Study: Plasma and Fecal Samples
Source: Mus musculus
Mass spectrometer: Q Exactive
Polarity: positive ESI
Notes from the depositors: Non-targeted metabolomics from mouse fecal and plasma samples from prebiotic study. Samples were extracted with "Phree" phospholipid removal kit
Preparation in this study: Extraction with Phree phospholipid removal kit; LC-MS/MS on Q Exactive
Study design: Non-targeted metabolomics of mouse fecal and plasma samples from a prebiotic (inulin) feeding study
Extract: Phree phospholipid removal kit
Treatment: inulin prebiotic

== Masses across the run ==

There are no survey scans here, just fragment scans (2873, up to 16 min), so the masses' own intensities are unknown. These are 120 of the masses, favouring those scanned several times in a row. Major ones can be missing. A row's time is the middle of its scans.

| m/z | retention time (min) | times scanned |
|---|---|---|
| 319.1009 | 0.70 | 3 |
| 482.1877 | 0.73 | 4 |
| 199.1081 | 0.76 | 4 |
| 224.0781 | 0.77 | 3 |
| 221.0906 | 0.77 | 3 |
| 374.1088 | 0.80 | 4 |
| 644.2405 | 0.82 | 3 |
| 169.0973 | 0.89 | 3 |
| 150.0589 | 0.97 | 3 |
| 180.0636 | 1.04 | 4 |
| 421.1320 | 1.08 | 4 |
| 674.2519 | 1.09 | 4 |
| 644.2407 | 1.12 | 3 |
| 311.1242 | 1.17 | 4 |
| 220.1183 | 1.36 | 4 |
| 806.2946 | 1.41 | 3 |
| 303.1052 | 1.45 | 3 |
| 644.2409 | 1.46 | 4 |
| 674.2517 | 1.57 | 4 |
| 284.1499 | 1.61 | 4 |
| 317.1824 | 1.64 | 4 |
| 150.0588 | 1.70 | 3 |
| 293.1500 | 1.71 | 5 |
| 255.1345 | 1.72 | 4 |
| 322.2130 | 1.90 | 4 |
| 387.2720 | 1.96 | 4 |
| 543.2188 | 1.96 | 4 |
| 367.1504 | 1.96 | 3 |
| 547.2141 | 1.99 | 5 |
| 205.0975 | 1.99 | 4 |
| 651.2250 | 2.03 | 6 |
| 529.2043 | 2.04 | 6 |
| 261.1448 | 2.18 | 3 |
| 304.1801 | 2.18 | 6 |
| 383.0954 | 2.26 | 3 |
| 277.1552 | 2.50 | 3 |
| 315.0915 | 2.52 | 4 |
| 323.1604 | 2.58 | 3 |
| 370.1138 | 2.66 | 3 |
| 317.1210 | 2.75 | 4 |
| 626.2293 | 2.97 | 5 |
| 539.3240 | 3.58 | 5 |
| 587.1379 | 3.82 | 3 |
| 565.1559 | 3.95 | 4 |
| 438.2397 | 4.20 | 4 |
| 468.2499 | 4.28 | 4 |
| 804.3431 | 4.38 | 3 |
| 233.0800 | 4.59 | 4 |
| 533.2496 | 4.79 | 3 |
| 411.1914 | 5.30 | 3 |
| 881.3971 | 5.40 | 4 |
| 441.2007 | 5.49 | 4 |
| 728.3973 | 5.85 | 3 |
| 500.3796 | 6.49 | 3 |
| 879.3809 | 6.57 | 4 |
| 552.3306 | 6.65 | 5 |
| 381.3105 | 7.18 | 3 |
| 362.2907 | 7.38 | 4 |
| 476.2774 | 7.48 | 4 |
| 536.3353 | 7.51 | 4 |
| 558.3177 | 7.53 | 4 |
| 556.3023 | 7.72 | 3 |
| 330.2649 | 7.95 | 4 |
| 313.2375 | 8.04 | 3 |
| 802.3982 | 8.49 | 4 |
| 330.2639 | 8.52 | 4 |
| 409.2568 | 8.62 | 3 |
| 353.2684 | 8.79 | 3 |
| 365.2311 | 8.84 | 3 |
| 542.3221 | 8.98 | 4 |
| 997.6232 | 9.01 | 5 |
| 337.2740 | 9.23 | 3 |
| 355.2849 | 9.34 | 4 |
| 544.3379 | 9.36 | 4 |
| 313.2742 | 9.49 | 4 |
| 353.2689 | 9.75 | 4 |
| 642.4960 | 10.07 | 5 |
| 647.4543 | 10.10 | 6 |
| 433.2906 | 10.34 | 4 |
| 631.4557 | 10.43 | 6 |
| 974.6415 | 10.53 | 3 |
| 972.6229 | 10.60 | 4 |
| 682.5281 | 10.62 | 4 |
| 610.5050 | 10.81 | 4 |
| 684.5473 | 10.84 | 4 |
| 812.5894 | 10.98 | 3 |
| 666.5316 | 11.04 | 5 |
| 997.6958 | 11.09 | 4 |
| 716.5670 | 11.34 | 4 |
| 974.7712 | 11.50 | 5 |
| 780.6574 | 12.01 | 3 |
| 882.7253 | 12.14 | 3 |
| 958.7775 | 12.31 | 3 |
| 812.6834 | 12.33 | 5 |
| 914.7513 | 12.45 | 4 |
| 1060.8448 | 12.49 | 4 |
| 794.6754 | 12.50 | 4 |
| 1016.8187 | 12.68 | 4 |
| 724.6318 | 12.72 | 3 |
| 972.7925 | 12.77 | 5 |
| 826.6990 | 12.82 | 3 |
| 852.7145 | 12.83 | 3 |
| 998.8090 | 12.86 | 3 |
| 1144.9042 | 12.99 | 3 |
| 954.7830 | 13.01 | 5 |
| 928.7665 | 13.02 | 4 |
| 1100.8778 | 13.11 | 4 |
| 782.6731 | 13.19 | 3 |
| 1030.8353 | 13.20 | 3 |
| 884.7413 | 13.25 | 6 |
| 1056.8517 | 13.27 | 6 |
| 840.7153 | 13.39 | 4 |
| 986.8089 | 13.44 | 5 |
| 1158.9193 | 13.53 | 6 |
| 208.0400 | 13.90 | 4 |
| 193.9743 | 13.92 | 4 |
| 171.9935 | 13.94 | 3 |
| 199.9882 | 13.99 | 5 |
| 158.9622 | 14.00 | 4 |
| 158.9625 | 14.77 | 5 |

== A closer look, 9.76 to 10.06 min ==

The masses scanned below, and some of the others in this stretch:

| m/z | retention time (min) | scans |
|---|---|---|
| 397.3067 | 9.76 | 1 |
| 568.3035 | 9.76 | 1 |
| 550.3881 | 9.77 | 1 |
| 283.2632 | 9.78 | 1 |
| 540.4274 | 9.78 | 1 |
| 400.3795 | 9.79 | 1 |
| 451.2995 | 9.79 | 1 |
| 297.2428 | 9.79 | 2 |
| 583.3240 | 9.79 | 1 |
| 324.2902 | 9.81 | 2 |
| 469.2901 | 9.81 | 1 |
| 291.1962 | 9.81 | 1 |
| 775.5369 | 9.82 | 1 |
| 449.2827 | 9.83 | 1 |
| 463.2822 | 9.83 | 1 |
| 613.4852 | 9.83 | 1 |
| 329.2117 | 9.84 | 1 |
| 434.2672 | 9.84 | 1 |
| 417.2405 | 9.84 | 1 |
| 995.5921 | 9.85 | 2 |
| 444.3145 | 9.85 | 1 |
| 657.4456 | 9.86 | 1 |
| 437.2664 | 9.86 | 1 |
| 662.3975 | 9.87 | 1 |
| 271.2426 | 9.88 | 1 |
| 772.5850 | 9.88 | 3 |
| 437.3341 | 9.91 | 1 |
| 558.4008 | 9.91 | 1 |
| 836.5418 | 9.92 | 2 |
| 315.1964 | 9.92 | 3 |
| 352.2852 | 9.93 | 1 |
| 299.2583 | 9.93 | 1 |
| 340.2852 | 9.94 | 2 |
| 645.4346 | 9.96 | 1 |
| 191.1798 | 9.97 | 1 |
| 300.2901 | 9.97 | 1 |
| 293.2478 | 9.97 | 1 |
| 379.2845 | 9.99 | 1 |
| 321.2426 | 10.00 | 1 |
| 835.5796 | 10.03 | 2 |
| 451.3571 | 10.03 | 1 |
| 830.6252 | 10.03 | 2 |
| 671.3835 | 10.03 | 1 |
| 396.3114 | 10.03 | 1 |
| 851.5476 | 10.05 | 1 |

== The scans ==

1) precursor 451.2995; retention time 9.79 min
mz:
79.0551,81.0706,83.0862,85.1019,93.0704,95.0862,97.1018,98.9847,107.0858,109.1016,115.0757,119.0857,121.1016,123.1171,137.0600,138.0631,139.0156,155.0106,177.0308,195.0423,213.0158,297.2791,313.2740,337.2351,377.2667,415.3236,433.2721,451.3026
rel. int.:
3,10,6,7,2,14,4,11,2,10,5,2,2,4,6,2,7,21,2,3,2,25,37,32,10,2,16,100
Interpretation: By mass alone: 123.1171 C9H15+, 121.1016 C9H13+, 119.0857 C9H11+, 115.0757 C6H11O2+, 109.1016 C8H13+, 107.0858 C8H11+, 97.1018 C7H13+, 95.0862 C7H11+, 93.0704 C7H9+, 85.1019 C6H13+, 83.0862 C6H11+, 81.0706 C6H9+, 79.0551 C6H7+.

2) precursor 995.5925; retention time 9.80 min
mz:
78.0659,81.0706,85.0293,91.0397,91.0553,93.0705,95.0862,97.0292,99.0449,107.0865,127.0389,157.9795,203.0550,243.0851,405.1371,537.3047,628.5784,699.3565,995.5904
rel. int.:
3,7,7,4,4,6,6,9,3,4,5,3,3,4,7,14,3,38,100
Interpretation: By mass alone: 107.0865 C8H11+, 99.0449 C5H7O2+, 97.0292 C5H5O2+, 95.0862 C7H11+, 93.0705 C7H9+, 91.0553 C7H7+, 91.0397 C3H7O3+, 85.0293 C4H5O2+, 81.0706 C6H9+.

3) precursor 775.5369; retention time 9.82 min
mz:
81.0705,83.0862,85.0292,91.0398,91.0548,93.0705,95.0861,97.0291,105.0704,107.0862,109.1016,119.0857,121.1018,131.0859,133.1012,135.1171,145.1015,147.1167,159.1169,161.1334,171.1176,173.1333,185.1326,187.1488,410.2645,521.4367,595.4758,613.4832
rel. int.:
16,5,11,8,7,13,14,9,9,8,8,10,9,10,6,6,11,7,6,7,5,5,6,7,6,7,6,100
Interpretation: Neutral losses: C6H10O5 to 613.4832. By mass alone: 173.1333 C13H17+, 161.1334 C12H17+, 159.1169 C12H15+, 147.1167 C11H15+, 145.1015 C11H13+, 135.1171 C10H15+, 133.1012 C10H13+, 131.0859 C10H11+, 121.1018 C9H13+, 119.0857 C9H11+, 109.1016 C8H13+, 107.0862 C8H11+, 105.0704 C8H9+, 97.0291 C5H5O2+, 95.0861 C7H11+, 93.0705 C7H9+, 91.0548 C7H7+, 91.0398 C3H7O3+, 85.0292 C4H5O2+, 81.0705 C6H9+.

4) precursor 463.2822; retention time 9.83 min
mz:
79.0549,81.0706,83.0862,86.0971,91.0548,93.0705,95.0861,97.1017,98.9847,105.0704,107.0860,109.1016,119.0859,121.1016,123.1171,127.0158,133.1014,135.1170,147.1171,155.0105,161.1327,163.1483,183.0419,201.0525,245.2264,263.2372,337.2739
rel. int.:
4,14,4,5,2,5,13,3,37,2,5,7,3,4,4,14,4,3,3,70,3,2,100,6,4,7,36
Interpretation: [M+H]+ of C23H43O7P; a weak lead is CCCCCC=CCC=CCCCCCCCC(=O)OCC(O)COP(=O)(O)OCC or something close to it.
Annotated peaks: 337.2739: C21H37O3+ (C2H7O4P lost); 263.2372: C18H31O+; 245.2264: C18H29+; 201.0525: C5H14O6P+; 183.0419: C5H12O5P+; 155.0105: C3H8O5P+; 127.0158: C2H8O4P+; 121.1016: C9H13+; 109.1016: C8H13+; 107.0860: C8H11+; 98.9847: H4O4P+; 95.0861: C7H11+; 93.0705: C7H9+; 83.0862: C6H11+; 81.0706: C6H9+

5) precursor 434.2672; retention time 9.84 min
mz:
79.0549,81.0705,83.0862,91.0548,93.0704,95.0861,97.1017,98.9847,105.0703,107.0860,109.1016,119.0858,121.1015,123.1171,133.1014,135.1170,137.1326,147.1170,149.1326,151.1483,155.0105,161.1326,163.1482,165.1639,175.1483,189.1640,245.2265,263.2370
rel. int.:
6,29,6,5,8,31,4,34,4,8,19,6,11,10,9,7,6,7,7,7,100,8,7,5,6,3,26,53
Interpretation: Tentative composition C21H41NO6P+.
Candidates for C21H37O6P [M+NH4]+, with the chance of each: CPA(18:2(9Z,12Z)/0:0), CCCCCC=CCC=CCCCCCCCC(=O)OCC1COP(=O)(O)O1: 0.44; something else: 0.56
Annotated peaks: 263.2370: C18H31O+ (C3H10NO5P lost); 245.2265: C18H29+; 175.1483: C13H19+; 165.1639: C12H21+; 163.1482: C12H19+; 161.1326: C12H17+; 155.0105: C3H8O5P+; 151.1483: C11H19+; 149.1326: C11H17+; 147.1170: C11H15+; 137.1326: C10H17+; 135.1170: C10H15+; 133.1014: C10H13+; 123.1171: C9H15+; 121.1015: C9H13+; 119.0858: C9H11+; 109.1016: C8H13+; 107.0860: C8H11+; 105.0703: C8H9+; 98.9847: H4O4P+; 97.1017: C7H13+; 95.0861: C7H11+; 93.0704: C7H9+; 91.0548: C7H7+; 83.0862: C6H11+; 81.0705: C6H9+; 79.0549: C6H7+

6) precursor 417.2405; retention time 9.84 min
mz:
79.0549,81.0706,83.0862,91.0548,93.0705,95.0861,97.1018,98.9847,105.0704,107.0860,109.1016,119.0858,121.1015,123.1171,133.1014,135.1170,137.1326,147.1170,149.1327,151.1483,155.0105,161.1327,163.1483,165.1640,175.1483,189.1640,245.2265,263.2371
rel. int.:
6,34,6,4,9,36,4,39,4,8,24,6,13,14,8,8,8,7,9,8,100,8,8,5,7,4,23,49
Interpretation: Tentative composition C21H38O6P+.
Candidates for C21H37O6P [M+H]+, with the chance of each: CPA(18:2(9Z,12Z)/0:0), CCCCCC=CCC=CCCCCCCCC(=O)OCC1COP(=O)(O)O1: 0.43; something else: 0.57
Annotated peaks: 263.2371: C18H31O+ (C3H7O5P lost); 245.2265: C18H29+ (C3H9O6P lost); 175.1483: C13H19+; 165.1640: C12H21+; 163.1483: C12H19+; 161.1327: C12H17+; 155.0105: C3H8O5P+; 151.1483: C11H19+; 149.1327: C11H17+; 147.1170: C11H15+; 137.1326: C10H17+; 135.1170: C10H15+; 133.1014: C10H13+; 123.1171: C9H15+; 121.1015: C9H13+; 119.0858: C9H11+; 109.1016: C8H13+; 107.0860: C8H11+; 105.0704: C8H9+; 98.9847: H4O4P+; 97.1018: C7H13+; 95.0861: C7H11+; 93.0705: C7H9+; 91.0548: C7H7+; 83.0862: C6H11+; 81.0706: C6H9+; 79.0549: C6H7+

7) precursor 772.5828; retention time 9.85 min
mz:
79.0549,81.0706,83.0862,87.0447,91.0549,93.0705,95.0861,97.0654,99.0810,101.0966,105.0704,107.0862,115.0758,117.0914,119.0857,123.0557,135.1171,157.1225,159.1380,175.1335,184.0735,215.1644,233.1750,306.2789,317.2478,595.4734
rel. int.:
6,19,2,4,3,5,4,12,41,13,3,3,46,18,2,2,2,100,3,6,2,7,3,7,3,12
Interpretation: Tentative composition C39H82NO13+.
Candidates for C39H78O13 [M+NH4]+, with the chance of each: C=CCOCC(C)OCC(C)OCC(C)OCC(C)OCC(C)OCC(C)OCC(C)OCC(C)OCC(C)OCC(C)OCC(C)OCC(C)O (in silico): 0.09; C=CCOC(C)COC(C)COC(C)COC(C)COC(C)COC(C)COC(C)COC(C)COC(C)COC(C)COC(C)COC(C)CO (in silico): 0.04; something else: 0.87
Annotated peaks: 306.2789: C20H36NO+; 215.1644: C12H23O3+; 175.1335: C9H19O3+; 157.1225: C9H17O2+; 117.0914: C6H13O2+; 115.0758: C6H11O2+; 101.0966: C6H13O+; 99.0810: C6H11O+; 97.0654: C6H9O+; 95.0861: C7H11+; 93.0705: C7H9+; 81.0706: C6H9+; 79.0549: C6H7+

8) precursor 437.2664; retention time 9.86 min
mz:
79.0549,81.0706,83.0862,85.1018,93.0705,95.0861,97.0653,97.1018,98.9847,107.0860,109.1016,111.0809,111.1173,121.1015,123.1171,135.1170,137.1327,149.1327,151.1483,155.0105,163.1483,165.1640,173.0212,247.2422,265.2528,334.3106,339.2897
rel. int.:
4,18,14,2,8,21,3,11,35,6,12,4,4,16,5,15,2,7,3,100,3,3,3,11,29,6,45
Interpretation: [M+H]+ of LPA 18:1, C21H41O7P; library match, given at the level the spectrum supports.
Annotated peaks: 339.2897: C21H39O3+ (H3PO4 lost); 265.2528: C18H33O+ (C3H9O6P lost); 247.2422: C18H31+; 173.0212: C3H10O6P+; 163.1483: C12H19+; 155.0105: C3H8O5P+; 151.1483: C11H19+; 149.1327: C11H17+; 137.1327: C10H17+; 135.1170: C10H15+; 123.1171: C9H15+; 121.1015: C9H13+; 111.1173: C8H15+; 111.0809: C7H11O+; 109.1016: C8H13+; 107.0860: C8H11+; 98.9847: H4O4P+; 97.1018: C7H13+; 97.0653: C6H9O+; 95.0861: C7H11+; 93.0705: C7H9+; 85.1018: C6H13+; 83.0862: C6H11+; 81.0706: C6H9+

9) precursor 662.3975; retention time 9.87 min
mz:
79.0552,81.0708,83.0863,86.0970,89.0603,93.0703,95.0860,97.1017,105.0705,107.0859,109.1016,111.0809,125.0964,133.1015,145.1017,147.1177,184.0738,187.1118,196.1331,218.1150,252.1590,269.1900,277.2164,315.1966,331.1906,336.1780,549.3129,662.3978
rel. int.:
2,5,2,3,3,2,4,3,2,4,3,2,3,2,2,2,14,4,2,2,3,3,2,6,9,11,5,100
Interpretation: By mass alone: 147.1177 C11H15+, 145.1017 C11H13+, 133.1015 C10H13+, 125.0964 C8H13O+, 111.0809 C7H11O+, 109.1016 C8H13+, 107.0859 C8H11+, 105.0705 C8H9+, 97.1017 C7H13+, 95.0860 C7H11+, 93.0703 C7H9+, 89.0603 C4H9O2+, 86.0970 C5H12N+, 83.0863 C6H11+, 81.0708 C6H9+, 79.0552 C6H7+.

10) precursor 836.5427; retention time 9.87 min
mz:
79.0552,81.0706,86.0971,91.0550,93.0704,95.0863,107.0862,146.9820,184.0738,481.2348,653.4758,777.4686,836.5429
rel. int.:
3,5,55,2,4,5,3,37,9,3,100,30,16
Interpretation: Probably PC 36:4;O2, C44H80NO10P, as [M+Na]+.
Annotated peaks: 836.5429: C44H80NNaO10P+ (precursor); 777.4686: C41H71NaO10P+ (C3H9N lost); 146.9820: C2H5NaO4P+; 95.0863: C7H11+; 93.0704: C7H9+; 86.0971: C5H12N+; 81.0706: C6H9+

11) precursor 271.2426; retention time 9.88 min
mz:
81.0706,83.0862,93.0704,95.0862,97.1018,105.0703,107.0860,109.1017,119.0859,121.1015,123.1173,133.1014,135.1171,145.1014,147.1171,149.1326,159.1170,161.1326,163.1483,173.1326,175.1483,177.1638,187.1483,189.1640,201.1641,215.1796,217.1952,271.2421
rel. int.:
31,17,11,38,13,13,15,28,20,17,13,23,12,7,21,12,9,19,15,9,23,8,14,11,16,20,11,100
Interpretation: Composition C20H31+; not identified further.
Annotated peaks: 271.2421: C20H31+ (precursor); 217.1952: C16H25+ (C4H6 lost); 215.1796: C16H23+ (C4H8 lost); 201.1641: C15H21+ (C5H10 lost); 189.1640: C14H21+ (C6H10 lost); 187.1483: C14H19+ (C6H12 lost); 177.1638: C13H21+ (C7H10 lost); 175.1483: C13H19+ (C7H12 lost); 173.1326: C13H17+ (C7H14 lost); 163.1483: C12H19+ (C8H12 lost); 161.1326: C12H17+ (C8H14 lost); 159.1170: C12H15+ (C8H16 lost); 149.1326: C11H17+ (C9H14 lost); 147.1171: C11H15+ (C9H16 lost); 145.1014: C11H13+ (C9H18 lost); 135.1171: C10H15+ (C10H16 lost); 133.1014: C10H13+ (C10H18 lost); 123.1173: C9H15+ (C11H16 lost); 121.1015: C9H13+ (C11H18 lost); 119.0859: C9H11+ (C11H20 lost); 109.1017: C8H13+ (C12H18 lost); 107.0860: C8H11+ (C12H20 lost); 105.0703: C8H9+ (C12H22 lost); 97.1018: C7H13+ (C13H18 lost); 95.0862: C7H11+ (C13H20 lost); 93.0704: C7H9+ (C13H22 lost); 83.0862: C6H11+ (C14H20 lost); 81.0706: C6H9+ (C14H22 lost)

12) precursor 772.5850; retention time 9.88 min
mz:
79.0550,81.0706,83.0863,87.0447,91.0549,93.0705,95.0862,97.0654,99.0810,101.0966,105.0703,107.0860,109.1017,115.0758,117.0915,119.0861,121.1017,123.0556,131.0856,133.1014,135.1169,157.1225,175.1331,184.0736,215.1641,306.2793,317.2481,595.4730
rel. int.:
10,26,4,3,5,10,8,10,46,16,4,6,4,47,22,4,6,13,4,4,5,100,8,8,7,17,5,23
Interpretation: By mass alone: 123.0556 C6H7N2O+, 121.1017 C9H13+, 117.0915 C6H13O2+, 115.0758 C6H11O2+, 107.0860 C8H11+, 101.0966 C6H13O+, 99.0810 C6H11O+, 97.0654 C6H9O+, 95.0862 C7H11+, 93.0705 C7H9+, 91.0549 C7H7+, 81.0706 C6H9+, 79.0550 C6H7+.

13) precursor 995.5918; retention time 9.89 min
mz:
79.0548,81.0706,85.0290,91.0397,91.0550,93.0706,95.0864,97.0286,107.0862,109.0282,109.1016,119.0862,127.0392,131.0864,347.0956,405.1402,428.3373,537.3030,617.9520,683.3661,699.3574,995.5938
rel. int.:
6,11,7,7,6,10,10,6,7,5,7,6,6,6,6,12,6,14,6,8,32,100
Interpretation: By mass alone: 131.0864 C10H11+, 127.0392 C6H7O3+, 119.0862 C9H11+, 109.1016 C8H13+, 107.0862 C8H11+, 97.0286 C5H5O2+, 95.0864 C7H11+, 93.0706 C7H9+, 91.0550 C7H7+, 91.0397 C3H7O3+, 85.0290 C4H5O2+, 81.0706 C6H9+, 79.0548 C6H7+.

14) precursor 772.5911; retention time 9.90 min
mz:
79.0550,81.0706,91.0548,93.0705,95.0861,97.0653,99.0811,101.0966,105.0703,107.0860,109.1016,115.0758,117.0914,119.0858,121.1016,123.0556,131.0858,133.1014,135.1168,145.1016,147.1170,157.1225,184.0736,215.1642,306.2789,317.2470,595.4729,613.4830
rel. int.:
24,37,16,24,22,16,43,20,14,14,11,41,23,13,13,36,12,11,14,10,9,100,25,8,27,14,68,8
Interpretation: By mass alone: 147.1170 C11H15+, 145.1016 C11H13+, 135.1168 C10H15+, 133.1014 C10H13+, 131.0858 C10H11+, 123.0556 C6H7N2O+, 121.1016 C9H13+, 119.0858 C9H11+, 117.0914 C6H13O2+, 115.0758 C6H11O2+, 109.1016 C8H13+, 107.0860 C8H11+, 105.0703 C8H9+, 101.0966 C6H13O+, 99.0811 C6H11O+, 97.0653 C6H9O+, 95.0861 C7H11+, 93.0705 C7H9+, 91.0548 C7H7+, 81.0706 C6H9+, 79.0550 C6H7+.

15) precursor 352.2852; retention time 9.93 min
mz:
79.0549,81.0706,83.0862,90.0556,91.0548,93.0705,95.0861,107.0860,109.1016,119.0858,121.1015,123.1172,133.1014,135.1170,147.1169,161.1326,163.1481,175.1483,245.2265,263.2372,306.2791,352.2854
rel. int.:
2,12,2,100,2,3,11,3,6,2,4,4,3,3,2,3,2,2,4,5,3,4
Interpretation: Tentatively the lipid FA 18:2 amide of alanine (C21H37NO3, [M+H]+).
Annotated peaks: 352.2854: C21H38NO3+ (precursor); 263.2372: C18H31O+ (C3H7NO2 lost); 245.2265: C18H29+ (C3H9NO3 lost); 109.1016: C8H13+; 95.0861: C7H11+; 90.0556: C3H8NO2+; 81.0706: C6H9+

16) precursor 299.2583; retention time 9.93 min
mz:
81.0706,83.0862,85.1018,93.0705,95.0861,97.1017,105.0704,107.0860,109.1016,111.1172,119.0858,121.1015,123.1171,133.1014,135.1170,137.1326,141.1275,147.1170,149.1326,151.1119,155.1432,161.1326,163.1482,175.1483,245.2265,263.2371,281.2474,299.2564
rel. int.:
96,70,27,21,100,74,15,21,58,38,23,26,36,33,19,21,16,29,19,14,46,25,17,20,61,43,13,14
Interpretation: Composition C18H35O3+; not identified further.
Annotated peaks: 299.2564: C18H35O3+ (precursor); 281.2474: C18H33O2+ (H2O lost); 263.2371: C18H31O+ (2 H2O lost); 245.2265: C18H29+ (3 H2O lost); 163.1482: C12H19+; 161.1326: C12H17+; 155.1432: C10H19O+ (C8H16O2 lost); 151.1119: C10H15O+; 149.1326: C11H17+; 147.1170: C11H15+; 141.1275: C9H17O+ (C9H18O2 lost); 137.1326: C10H17+ (C8H18O3 lost); 135.1170: C10H15+; 133.1014: C10H13+; 123.1171: C9H15+ (C9H20O3 lost); 121.1015: C9H13+; 119.0858: C9H11+; 111.1172: C8H15+ (C10H20O3 lost); 109.1016: C8H13+ (C10H22O3 lost); 107.0860: C8H11+; 105.0704: C8H9+; 97.1017: C7H13+; 95.0861: C7H11+; 93.0705: C7H9+; 85.1018: C6H13+; 83.0862: C6H11+; 81.0706: C6H9+

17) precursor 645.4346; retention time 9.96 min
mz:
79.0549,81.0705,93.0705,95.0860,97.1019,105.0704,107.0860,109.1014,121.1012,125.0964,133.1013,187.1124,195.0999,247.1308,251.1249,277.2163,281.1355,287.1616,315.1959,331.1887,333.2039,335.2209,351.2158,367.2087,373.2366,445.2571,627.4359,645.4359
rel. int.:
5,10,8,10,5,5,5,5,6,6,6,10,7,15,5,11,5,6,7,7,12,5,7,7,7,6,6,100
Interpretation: Tentative composition C36H62NaO8+. This ion alone may not settle the call.
Annotated peaks: 645.4359: C36H62NaO8+ (precursor); 445.2571: C24H38NaO6+; 367.2087: C18H32NaO6+; 333.2039: C18H30NaO4+; 331.1887: C18H28NaO4+; 315.1959: C20H27O3+; 287.1616: C16H24NaO3+; 281.1355: C13H22NaO5+; 277.2163: C18H29O2+; 251.1249: C12H20NaO4+; 247.1308: C13H20NaO3+; 195.0999: C9H16NaO3+; 187.1124: C13H15O+; 133.1013: C10H13+; 125.0964: C8H13O+; 121.1012: C9H13+; 109.1014: C8H13+; 107.0860: C8H11+; 105.0704: C8H9+; 97.1019: C7H13+; 95.0860: C7H11+; 93.0705: C7H9+; 81.0705: C6H9+; 79.0549: C6H7+

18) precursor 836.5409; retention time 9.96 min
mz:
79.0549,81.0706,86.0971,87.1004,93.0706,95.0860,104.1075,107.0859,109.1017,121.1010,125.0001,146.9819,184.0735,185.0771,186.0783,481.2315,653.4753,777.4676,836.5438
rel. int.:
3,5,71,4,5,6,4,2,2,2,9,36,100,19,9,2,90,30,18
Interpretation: Tentative composition C44H80NNaO10P+.
Annotated peaks: 836.5438: C44H80NNaO10P+ (precursor); 777.4676: C41H71NaO10P+ (C3H9N lost); 146.9819: C2H5NaO4P+; 95.0860: C7H11+; 93.0706: C7H9+; 86.0971: C5H12N+; 81.0706: C6H9+

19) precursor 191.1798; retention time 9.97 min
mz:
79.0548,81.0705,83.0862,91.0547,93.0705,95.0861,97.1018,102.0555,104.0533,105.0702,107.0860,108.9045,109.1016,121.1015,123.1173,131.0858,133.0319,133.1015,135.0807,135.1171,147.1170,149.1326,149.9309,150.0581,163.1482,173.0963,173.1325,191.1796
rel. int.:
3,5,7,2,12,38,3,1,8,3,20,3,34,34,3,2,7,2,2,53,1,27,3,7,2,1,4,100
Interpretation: Composition C14H23+; not identified further.
Annotated peaks: 191.1796: C14H23+ (precursor); 149.1326: C11H17+ (C3H6 lost); 135.1171: C10H15+ (C4H8 lost); 133.1015: C10H13+ (C4H10 lost); 123.1173: C9H15+ (C5H8 lost); 121.1015: C9H13+ (C5H10 lost); 109.1016: C8H13+ (C6H10 lost); 107.0860: C8H11+ (C6H12 lost); 105.0702: C8H9+ (C6H14 lost); 97.1018: C7H13+ (C7H10 lost); 95.0861: C7H11+ (C7H12 lost); 93.0705: C7H9+ (C7H14 lost); 83.0862: C6H11+ (C8H12 lost); 81.0705: C6H9+ (C8H14 lost); 79.0548: C6H7+ (C8H16 lost)

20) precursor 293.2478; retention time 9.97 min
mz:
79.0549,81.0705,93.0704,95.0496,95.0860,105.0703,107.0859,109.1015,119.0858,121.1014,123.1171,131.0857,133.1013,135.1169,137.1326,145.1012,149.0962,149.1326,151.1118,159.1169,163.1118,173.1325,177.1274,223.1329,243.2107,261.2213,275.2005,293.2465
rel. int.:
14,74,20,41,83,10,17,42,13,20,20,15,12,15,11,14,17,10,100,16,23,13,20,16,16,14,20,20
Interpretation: Composition C19H33O2+; not identified further.
Annotated peaks: 293.2465: C19H33O2+ (precursor); 261.2213: C18H29O+ (CH4O lost); 243.2107: C18H27+; 177.1274: C12H17O+ (C7H16O lost); 163.1118: C11H15O+ (C8H18O lost); 159.1169: C12H15+; 151.1118: C10H15O+ (C9H18O lost); 149.1326: C11H17+ (C8H16O2 lost); 149.0962: C10H13O+ (C9H20O lost); 145.1012: C11H13+; 137.1326: C10H17+ (C9H16O2 lost); 135.1169: C10H15+ (C9H18O2 lost); 133.1013: C10H13+ (C9H20O2 lost); 131.0857: C10H11+; 123.1171: C9H15+ (C10H18O2 lost); 121.1014: C9H13+ (C10H20O2 lost); 119.0858: C9H11+ (C10H22O2 lost); 109.1015: C8H13+ (C11H20O2 lost); 107.0859: C8H11+ (C11H22O2 lost); 105.0703: C8H9+ (C11H24O2 lost); 95.0860: C7H11+ (C12H22O2 lost); 95.0496: C6H7O+ (C13H26O lost); 93.0704: C7H9+; 81.0705: C6H9+; 79.0549: C6H7+

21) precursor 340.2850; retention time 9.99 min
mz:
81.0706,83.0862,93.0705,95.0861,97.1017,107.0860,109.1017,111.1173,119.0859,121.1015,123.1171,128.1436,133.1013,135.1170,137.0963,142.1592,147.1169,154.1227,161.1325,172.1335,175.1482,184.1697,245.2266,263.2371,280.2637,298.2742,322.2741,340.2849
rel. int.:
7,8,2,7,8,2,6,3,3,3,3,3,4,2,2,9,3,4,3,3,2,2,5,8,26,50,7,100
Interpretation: Composition C20H38NO3+; not identified further.
Annotated peaks: 340.2849: C20H38NO3+ (precursor); 322.2741: C20H36NO2+ (H2O lost); 298.2742: C18H36NO2+ (C2H2O lost); 280.2637: C18H34NO+ (C2H4O2 lost); 263.2371: C18H31O+ (C2H7NO2 lost); 245.2266: C18H29+; 184.1697: C11H22NO+ (C9H16O2 lost); 175.1482: C13H19+; 172.1335: C9H18NO2+ (C11H20O lost); 161.1325: C12H17+; 154.1227: C9H16NO+ (C11H22O2 lost); 147.1169: C11H15+; 142.1592: C9H20N+ (C11H18O3 lost); 137.0963: C9H13O+; 135.1170: C10H15+; 133.1013: C10H13+; 128.1436: C8H18N+; 123.1171: C9H15+; 121.1015: C9H13+; 119.0859: C9H11+; 111.1173: C8H15+; 109.1017: C8H13+; 107.0860: C8H11+; 97.1017: C7H13+; 95.0861: C7H11+; 83.0862: C6H11+; 81.0706: C6H9+

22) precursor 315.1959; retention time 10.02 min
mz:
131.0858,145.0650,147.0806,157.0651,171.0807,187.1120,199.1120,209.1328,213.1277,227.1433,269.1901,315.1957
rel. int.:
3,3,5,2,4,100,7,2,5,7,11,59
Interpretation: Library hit: 1,4a-dimethyl-9-oxo-7-propan-2-yl-3,4,10,10a-tetrahydro-2H-phenanthrene-1-carboxylic acid; C20H26O3; [M+H]+; CC(C)c1ccc2c(c1)C(=O)CC1C(C)(C(=O)O)CCCC21C.
Annotated peaks: 315.1957: C20H27O3+ (precursor); 269.1901: C19H25O+ (CH2O2 lost); 227.1433: C16H19O+ (C4H8O2 lost); 213.1277: C15H17O+ (C5H10O2 lost); 209.1328: C16H17+ (C4H10O3 lost); 199.1120: C14H15O+ (C6H12O2 lost); 187.1120: C13H15O+ (C7H12O2 lost); 171.0807: C12H11O+ (C8H16O2 lost); 147.0806: C10H11O+ (C10H16O2 lost); 145.0650: C10H9O+ (C10H18O2 lost); 131.0858: C10H11+ (C10H16O3 lost)

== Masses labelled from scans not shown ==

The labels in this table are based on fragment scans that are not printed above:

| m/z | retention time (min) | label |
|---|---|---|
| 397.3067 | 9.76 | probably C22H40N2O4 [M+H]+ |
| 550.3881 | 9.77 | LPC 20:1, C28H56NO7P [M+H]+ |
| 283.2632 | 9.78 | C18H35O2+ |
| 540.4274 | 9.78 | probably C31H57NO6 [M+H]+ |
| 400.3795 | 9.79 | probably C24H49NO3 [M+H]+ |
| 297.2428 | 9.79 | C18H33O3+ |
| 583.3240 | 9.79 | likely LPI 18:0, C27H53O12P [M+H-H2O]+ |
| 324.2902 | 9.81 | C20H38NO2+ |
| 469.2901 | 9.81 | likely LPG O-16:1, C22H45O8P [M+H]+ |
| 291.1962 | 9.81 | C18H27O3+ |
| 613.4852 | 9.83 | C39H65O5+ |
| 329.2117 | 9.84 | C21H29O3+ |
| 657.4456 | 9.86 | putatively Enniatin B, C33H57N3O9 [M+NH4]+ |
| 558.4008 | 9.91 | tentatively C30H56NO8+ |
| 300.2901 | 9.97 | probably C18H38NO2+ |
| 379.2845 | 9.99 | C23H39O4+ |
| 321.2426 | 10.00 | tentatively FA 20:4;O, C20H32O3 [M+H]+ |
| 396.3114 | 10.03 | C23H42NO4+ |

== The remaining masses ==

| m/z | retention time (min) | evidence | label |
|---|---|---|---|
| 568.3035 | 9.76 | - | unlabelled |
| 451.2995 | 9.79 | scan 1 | unlabelled |
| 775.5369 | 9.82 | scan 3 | unlabelled |
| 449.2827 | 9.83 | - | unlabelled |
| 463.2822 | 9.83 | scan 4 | tentatively CCCCCC=CCC=CCCCCCCCC(=O)OCC(O)COP(=O)(O)OCC or an isomer, C23H43O7P [M+H]+ |
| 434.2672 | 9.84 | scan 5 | tentatively C21H41NO6P+ |
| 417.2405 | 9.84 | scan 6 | tentatively C21H38O6P+ |
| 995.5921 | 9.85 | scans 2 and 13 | unlabelled |
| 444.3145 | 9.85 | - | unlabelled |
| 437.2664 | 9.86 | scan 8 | putatively LPA 18:1, C21H41O7P [M+H]+ |
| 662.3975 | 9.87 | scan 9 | unlabelled |
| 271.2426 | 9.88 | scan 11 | C20H31+ |
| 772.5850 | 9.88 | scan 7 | tentatively C39H82NO13+ |
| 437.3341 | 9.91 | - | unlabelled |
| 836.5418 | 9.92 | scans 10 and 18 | likely PC 36:4;O2, C44H80NO10P [M+Na]+ |
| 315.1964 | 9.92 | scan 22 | putatively 1,4a-dimethyl-9-oxo-7-propan-2-yl-3,4,10,10a-tetrahydro-2H-phenanthrene-1-carboxylic acid, C20H26O3 [M+H]+ |
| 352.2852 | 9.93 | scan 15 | tentatively FA 18:2 amide of alanine, C21H37NO3 [M+H]+ |
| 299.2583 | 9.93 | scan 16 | C18H35O3+ |
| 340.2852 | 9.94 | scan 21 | C20H38NO3+ |
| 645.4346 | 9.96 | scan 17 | tentatively C36H62NaO8+ |
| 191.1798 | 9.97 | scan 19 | C14H23+ |
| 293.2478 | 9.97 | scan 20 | C19H33O2+ |
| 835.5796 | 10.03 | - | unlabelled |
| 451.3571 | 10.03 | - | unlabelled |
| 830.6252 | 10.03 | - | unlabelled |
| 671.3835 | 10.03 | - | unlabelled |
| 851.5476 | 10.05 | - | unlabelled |